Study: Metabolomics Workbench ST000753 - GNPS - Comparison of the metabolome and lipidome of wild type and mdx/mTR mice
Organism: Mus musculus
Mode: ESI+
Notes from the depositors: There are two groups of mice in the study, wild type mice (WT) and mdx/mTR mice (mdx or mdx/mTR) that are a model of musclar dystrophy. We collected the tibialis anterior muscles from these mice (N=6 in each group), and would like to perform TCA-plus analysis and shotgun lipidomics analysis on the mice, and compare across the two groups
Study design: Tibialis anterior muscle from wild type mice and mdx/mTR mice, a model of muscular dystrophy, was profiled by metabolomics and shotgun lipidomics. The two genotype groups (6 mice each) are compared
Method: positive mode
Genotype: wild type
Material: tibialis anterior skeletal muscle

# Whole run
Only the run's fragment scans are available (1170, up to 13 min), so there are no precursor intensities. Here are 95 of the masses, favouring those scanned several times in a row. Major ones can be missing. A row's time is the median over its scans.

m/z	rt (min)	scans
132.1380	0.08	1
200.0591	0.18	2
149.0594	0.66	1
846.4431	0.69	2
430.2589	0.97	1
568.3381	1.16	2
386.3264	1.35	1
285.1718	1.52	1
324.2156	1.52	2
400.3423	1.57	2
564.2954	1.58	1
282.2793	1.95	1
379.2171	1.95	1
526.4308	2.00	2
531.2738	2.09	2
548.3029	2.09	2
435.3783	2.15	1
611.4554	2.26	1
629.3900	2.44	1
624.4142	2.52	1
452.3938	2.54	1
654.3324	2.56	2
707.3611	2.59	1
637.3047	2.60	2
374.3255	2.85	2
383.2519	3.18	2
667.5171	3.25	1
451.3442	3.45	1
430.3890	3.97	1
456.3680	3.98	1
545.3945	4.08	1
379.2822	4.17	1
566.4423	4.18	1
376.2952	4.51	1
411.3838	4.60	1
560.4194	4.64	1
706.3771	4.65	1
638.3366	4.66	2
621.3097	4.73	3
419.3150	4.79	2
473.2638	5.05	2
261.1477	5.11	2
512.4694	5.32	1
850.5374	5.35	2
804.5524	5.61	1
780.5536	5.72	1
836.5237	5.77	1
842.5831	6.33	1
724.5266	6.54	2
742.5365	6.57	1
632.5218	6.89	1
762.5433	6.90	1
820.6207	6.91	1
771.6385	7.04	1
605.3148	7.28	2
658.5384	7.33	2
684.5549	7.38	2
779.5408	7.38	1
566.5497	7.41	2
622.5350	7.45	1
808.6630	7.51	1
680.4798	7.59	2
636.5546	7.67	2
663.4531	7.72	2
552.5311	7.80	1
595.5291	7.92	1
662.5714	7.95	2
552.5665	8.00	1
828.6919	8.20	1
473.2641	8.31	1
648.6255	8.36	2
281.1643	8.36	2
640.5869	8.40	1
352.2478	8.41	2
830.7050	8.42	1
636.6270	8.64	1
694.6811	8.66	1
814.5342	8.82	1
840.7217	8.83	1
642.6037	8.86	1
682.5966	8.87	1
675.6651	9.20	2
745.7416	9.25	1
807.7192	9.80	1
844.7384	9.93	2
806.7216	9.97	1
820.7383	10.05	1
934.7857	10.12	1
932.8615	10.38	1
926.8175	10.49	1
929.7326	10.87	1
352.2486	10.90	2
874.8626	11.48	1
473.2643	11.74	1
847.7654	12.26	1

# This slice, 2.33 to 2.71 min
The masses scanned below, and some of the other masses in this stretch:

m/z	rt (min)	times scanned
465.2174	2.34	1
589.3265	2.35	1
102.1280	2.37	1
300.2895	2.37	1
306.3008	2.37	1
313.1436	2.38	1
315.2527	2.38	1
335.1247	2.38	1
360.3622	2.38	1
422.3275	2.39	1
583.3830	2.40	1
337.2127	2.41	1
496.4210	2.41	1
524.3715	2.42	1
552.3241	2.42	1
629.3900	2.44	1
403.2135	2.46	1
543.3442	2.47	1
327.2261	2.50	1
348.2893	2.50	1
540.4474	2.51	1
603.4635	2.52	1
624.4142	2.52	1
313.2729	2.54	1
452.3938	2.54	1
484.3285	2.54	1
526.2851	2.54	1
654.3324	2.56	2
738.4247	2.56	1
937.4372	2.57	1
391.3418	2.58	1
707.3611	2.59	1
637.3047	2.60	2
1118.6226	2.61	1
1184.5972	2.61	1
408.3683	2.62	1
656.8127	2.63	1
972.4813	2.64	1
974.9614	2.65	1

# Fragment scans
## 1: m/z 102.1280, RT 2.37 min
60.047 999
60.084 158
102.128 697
Ion formula probably C6H16N+.

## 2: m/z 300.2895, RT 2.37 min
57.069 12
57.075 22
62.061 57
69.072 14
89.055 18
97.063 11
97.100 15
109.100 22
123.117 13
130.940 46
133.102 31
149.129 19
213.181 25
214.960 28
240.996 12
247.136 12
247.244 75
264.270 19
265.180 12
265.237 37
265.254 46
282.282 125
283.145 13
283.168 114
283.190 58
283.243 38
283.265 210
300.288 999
Composition C18H38NO2+; not identified further.

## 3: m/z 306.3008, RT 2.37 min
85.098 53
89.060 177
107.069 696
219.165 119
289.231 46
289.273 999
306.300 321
Likely formula C17H36O3 ([M+NH4]+, ion C17H40NO3+). Confidence 0.94. Likely class: Organooxygen compounds.
Structure candidates for C17H36O3 [M+NH4]+, most likely first:
44% 2-(2-tridecoxyethoxy)ethanol, CCCCCCCCCCCCCOCCOCCO
3% 2-[2-(11-methyldodecoxy)ethoxy]ethanol, CC(C)CCCCCCCCCCOCCOCCO
53% other
Peak assignments:
m/z 107.069 C4H11O3+
m/z 289.273 C17H37O3+
m/z 306.300 precursor

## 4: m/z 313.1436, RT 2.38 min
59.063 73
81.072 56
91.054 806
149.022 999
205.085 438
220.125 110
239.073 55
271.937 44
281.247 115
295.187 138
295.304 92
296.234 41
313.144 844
Ion formula probably C19H21O4+. This scan alone may not settle the call. Confidence 0.77.
Peak assignments:
m/z 91.054 C7H7+
m/z 205.085 C12H13O3+
m/z 220.125 C17H16+•
m/z 313.144 precursor

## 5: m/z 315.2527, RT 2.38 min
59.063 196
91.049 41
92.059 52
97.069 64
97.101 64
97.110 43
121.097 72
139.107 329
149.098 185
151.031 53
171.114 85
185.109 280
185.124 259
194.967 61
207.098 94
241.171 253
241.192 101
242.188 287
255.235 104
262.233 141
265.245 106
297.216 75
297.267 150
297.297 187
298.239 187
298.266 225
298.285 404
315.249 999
Composition C18H35O4+; not identified further. This scan alone may not settle the call.

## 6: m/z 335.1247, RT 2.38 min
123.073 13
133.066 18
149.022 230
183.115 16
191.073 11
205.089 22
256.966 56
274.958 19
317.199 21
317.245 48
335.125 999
Likely Benzyl butyl phthalate, CCCCOC(=O)c1ccccc1C(=O)OCc1ccccc1 or a close isomer (C19H20O4, [M+Na]+). Confidence 0.79. Likely class: Benzene and substituted derivatives. This ion alone may not settle the call.
Peak assignments:
m/z 149.022 C8H5O3+
m/z 335.125 precursor

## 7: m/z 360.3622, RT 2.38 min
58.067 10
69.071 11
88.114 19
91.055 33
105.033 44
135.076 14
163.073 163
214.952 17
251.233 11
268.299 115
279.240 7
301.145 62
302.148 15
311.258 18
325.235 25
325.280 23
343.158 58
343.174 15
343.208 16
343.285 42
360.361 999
Composition C25H46N+; not identified further.

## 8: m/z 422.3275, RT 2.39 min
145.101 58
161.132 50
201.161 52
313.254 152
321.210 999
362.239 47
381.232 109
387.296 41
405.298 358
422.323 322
Ion formula probably C25H44NO4+. This scan alone may not settle the call. Some main peaks are unassigned, so the spectrum may be mixed.

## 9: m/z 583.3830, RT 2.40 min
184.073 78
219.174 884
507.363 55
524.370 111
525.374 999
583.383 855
Ion formula probably C33H51N4O5+.

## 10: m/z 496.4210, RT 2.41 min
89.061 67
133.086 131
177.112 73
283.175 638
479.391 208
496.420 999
Likely formula C26H54O7 ([M+NH4]+, ion C26H58NO7+). Confidence 0.99. Likely class: Organooxygen compounds.
Peak assignments:
m/z 283.175 C12H27O7+
m/z 479.391 C26H55O7+
m/z 496.420 precursor

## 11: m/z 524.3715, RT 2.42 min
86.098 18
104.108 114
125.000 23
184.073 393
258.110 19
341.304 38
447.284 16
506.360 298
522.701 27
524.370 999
Lipid: LPC 18:0 (C26H54NO7P, [M+H]+). Branching and the place of the chain on the backbone are not determined.
Peak assignments:
m/z 125.000 C2H6O4P+
m/z 184.073 C5H15NO4P+
m/z 258.110 C8H21NO6P+
m/z 341.304 C21H41O3+
m/z 447.284 C23H44O6P+
m/z 506.360 C26H53NO6P+
m/z 524.370 precursor

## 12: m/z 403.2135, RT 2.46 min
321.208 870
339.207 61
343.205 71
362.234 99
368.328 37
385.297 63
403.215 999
Formula candidates: C23H32ClN2O2+, score 0.08.

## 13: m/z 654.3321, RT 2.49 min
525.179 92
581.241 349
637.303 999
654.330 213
Tentatively CC(C)(C)c1ccc(OP2(=O)OCC3(CO2)COP(=O)(Oc2ccc(C(C)(C)C)cc2C(C)(C)C)OC3)c(C(C)(C)C)c1 (C33H50O8P2, [M+NH4]+). Confidence 0.63.
Structure candidates for C33H50O8P2 [M+NH4]+, most likely first:
63% CC(C)(C)c1ccc(OP2(=O)OCC3(CO2)COP(=O)(Oc2ccc(C(C)(C)C)cc2C(C)(C)C)OC3)c(C(C)(C)C)c1
37% other
Peak assignments:
m/z 525.179 C25H35O8P2+
m/z 581.241 C29H43O8P2+
m/z 637.303 C33H51O8P2+
m/z 654.330 precursor

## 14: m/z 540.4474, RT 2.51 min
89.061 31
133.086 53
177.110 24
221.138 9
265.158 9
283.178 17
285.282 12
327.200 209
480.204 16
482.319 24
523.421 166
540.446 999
Likely formula C28H58O8 ([M+NH4]+, ion C28H62NO8+). Confidence 0.85.
Structure candidates for C28H58O8 [M+NH4]+, most likely first:
26% CCCCCCCCCCCCCCOCCOCCOCCOCCOCCOCCOCCO
6% CCCCCCCCCCCCC(C)OCCOCCOCCOCCOCCOCCOCCO (in silico)
68% other
Peak assignments:
m/z 327.200 C14H31O8+
m/z 523.421 C28H59O8+
m/z 540.446 precursor

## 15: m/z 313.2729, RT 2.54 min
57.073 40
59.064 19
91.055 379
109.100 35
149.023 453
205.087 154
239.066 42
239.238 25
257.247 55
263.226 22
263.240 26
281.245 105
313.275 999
Precursor loses CH4O to 281.245. Fragments with one fitting formula: 109.100 C8H13+.

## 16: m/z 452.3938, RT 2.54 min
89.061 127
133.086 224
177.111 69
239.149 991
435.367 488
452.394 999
Likely formula C24H50O6 ([M+NH4]+, ion C24H54NO6+). Confidence 0.98. Likely class: Organooxygen compounds.
Structure candidates for C24H50O6 [M+NH4]+, most likely first:
43% CCCCCCCCCCCCCCOCCOCCOCCOCCOCCO
5% CCCCCCCCCCCCC(C)OCCOCCOCCOCCOCCO (in silico)
52% other
Peak assignments:
m/z 239.149 C10H23O6+
m/z 435.367 C24H51O6+
m/z 452.394 precursor

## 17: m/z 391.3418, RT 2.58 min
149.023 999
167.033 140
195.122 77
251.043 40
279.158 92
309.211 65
Composition C22H47O5+; not identified further. This ion alone may not settle the call.

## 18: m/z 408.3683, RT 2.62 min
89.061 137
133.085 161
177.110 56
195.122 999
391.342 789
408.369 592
[M+NH4]+ of C22H46O5; a weak lead is 2-[2-[2-(2-tetradecoxyethoxy)ethoxy]ethoxy]ethanol, CCCCCCCCCCCCCCOCCOCCOCCOCCO or something close to it. Confidence 0.51. Likely class: Organooxygen compounds.
Peak assignments:
m/z 195.122 C8H19O5+
m/z 391.342 C22H47O5+
m/z 408.369 precursor

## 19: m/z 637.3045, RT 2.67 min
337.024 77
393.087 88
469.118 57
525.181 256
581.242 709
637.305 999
Elutes with scan 13, and the two masses fit one molecule, C33H50O8P2, as [M+NH4]+ there and [M+H]+ here. The ion is then C33H51O8P2+.
Peak assignments:
m/z 393.087 C15H23O8P2+
m/z 469.118 C21H27O8P2+
m/z 525.181 C25H35O8P2+
m/z 581.242 C29H43O8P2+
m/z 637.305 precursor

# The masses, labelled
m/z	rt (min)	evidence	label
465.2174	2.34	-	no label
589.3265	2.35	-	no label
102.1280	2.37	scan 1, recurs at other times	tentatively C6H16N+ (perhaps background, or a peak's tail)
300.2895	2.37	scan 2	probably C18H38NO2+
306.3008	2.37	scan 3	probably C17H36O3 [M+NH4]+, in a PEG-type series, so probably a contaminant
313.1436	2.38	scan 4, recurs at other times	tentatively C19H21O4+ (perhaps background, or a peak's tail)
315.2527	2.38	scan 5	probably C18H35O4+
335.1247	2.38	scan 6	likely Benzyl butyl phthalate or an isomer, C19H20O4 [M+Na]+, usually a lab contaminant
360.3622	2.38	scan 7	probably C25H46N+
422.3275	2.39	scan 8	tentatively C25H44NO4+ (the spectrum may be mixed)
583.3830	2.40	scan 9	tentatively C33H51N4O5+
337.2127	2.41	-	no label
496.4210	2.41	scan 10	probably C26H54O7 [M+NH4]+, in a PEG-type series, so probably a contaminant
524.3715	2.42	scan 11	LPC 18:0, C26H54NO7P [M+H]+
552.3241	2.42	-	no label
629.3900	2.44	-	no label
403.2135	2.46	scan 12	no label
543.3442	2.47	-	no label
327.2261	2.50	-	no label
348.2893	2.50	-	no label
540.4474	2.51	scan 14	probably C28H58O8 [M+NH4]+, in a PEG-type series, so probably a contaminant
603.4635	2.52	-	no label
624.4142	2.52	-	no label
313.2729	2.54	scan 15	no label
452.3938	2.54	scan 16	probably C24H50O6 [M+NH4]+, in a PEG-type series, so probably a contaminant
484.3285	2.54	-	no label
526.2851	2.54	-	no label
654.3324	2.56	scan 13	tentatively CC(C)(C)c1ccc(OP2(=O)OCC3(CO2)COP(=O)(Oc2ccc(C(C)(C)C)cc2C(C)(C)C)OC3)c(C(C)(C)C)c1, C33H50O8P2 [M+NH4]+, usually a lab contaminant
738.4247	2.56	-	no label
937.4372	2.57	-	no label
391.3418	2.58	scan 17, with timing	probably [M+H]+ of the molecule that gives 408.3683 (C22H46O5), usually a lab contaminant
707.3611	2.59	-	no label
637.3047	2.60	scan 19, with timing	probably [M+H]+ of the molecule that gives 654.3324 (C33H50O8P2), usually a lab contaminant
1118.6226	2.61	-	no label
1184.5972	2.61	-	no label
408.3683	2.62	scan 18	tentatively 2-[2-[2-(2-tetradecoxyethoxy)ethoxy]ethoxy]ethanol or an isomer, C22H46O5 [M+NH4]+, usually a lab contaminant
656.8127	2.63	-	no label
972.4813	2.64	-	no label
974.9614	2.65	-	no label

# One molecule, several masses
- At 2.56 min, 2 masses probably come from one molecule, tentatively CC(C)(C)c1ccc(OP2(=O)OCC3(CO2)COP(=O)(Oc2ccc(C(C)(C)C)cc2C(C)(C)C)OC3)c(C(C)(C)C)c1 (C33H50O8P2), usually a lab contaminant: 654.3324 [M+NH4]+ and 637.3047 [M+H]+.
- At 2.62 min, 2 masses probably come from one molecule, tentatively 2-[2-[2-(2-tetradecoxyethoxy)ethoxy]ethoxy]ethanol or an isomer (C22H46O5), usually a lab contaminant: 408.3683 [M+NH4]+ and 391.3418 [M+H]+.